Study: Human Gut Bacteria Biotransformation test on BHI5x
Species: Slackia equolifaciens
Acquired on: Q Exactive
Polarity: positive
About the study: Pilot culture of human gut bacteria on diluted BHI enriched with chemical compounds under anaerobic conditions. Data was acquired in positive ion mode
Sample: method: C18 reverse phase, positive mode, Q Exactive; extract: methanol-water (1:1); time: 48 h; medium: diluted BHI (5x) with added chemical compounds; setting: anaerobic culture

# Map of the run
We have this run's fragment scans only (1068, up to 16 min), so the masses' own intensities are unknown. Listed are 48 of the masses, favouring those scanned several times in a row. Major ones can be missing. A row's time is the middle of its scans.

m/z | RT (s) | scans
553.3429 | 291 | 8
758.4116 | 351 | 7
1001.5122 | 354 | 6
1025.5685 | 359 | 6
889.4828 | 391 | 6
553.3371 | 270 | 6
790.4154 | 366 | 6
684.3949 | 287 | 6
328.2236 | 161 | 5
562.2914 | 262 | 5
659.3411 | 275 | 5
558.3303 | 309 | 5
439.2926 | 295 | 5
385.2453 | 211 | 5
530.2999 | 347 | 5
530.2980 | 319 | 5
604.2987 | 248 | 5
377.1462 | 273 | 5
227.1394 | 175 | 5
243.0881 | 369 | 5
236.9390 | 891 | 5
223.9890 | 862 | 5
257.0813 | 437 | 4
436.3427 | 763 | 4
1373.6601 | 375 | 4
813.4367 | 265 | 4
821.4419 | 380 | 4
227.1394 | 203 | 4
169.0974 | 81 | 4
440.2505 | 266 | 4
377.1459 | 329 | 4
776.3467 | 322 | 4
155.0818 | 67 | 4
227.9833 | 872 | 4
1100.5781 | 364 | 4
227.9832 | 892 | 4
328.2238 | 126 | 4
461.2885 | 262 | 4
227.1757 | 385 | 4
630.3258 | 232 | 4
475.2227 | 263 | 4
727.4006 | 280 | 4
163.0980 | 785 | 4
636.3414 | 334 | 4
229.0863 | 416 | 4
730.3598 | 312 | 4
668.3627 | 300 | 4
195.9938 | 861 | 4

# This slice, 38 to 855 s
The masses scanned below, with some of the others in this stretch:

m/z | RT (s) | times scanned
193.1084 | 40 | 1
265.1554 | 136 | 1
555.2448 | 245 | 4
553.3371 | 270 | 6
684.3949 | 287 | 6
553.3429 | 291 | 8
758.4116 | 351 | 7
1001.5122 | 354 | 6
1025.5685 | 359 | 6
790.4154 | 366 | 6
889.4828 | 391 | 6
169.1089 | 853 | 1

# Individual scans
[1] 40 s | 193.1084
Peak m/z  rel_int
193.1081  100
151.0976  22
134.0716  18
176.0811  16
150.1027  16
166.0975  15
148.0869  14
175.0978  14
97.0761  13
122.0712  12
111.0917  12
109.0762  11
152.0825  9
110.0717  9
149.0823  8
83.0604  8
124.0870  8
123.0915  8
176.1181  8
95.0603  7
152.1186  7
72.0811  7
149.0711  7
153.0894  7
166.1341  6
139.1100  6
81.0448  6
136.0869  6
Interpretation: Tentative composition C9H13N4O+. The call may need more than this one scan.
Fragment ions:
- 72.0811: C4H10N+
- 81.0448: C4H5N2+
- 83.0604: C4H7N2+
- 95.0603: C5H7N2+
- 97.0761: C5H9N2+
- 109.0762: C6H9N2+
- 110.0717: C5H8N3+
- 111.0917: C6H11N2+
- 122.0712: C6H8N3+
- 123.0915: C7H11N2+
- 124.0870: C6H10N3+
- 134.0716: C7H8N3+
- 136.0869: C7H10N3+
- 148.0869: C8H10N3+
- 149.0711: C8H9N2O+
- 149.0823: C7H9N4+
- 150.1027: C8H12N3+
- 151.0976: C7H11N4+
- 152.0825: C7H10N3O+
- 153.0894: C7H11N3O+•
- 166.0975: C8H12N3O+
- 175.0978: C9H11N4+
- 193.1081: C9H13N4O+ (precursor)

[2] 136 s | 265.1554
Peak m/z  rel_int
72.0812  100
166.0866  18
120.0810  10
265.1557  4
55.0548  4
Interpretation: [M+H]+ of C14H20N2O3; probably Valylphenylalanine, CC(C)C(N)C(=O)NC(Cc1ccccc1)C(=O)O or a near isomer. Likely class: Carboxylic acids and derivatives.
Fragment ions:
- 72.0812: C4H10N+
- 120.0810: C8H10N+
- 166.0866: C9H12NO2+
- 265.1557: C14H21N2O3+ (precursor)

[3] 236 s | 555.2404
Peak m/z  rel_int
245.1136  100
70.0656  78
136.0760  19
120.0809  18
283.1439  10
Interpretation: Low-mass fragments fit 136.0760 C8H10NO+, 120.0809 C8H10N+, 70.0656 C4H8N+. Possible markers: 136.0760 (tyrosine immonium), 120.0809 (phenylalanine immonium), 70.0656 (proline immonium). Formula: undetermined. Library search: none.

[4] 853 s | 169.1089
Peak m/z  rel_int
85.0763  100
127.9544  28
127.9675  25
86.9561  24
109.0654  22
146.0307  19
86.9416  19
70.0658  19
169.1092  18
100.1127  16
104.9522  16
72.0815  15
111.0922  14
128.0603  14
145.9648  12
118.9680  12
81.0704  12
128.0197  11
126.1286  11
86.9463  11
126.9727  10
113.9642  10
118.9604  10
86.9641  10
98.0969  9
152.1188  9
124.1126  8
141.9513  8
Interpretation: Tentative composition C7H13N4O+. The call may need more than this one scan.

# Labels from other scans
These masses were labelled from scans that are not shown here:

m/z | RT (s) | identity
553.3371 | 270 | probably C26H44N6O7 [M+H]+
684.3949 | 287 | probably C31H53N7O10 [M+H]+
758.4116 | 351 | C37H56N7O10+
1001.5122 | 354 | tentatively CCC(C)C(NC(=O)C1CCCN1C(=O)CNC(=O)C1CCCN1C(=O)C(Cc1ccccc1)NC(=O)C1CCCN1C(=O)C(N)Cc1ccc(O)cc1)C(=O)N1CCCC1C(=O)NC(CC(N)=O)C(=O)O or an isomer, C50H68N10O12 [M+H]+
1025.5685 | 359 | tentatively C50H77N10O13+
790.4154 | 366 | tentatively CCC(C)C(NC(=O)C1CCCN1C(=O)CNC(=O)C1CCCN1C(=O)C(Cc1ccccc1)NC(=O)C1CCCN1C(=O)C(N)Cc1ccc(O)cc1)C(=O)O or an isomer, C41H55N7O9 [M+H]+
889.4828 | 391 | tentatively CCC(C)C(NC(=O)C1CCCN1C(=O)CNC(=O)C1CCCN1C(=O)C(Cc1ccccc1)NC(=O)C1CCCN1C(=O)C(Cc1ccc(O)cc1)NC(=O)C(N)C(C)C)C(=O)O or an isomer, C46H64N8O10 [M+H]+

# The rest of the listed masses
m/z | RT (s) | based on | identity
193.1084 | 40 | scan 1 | tentatively C9H13N4O+
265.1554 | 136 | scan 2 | likely Valylphenylalanine or an isomer, C14H20N2O3 [M+H]+
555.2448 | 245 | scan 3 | unassigned
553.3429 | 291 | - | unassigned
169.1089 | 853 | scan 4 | tentatively C7H13N4O+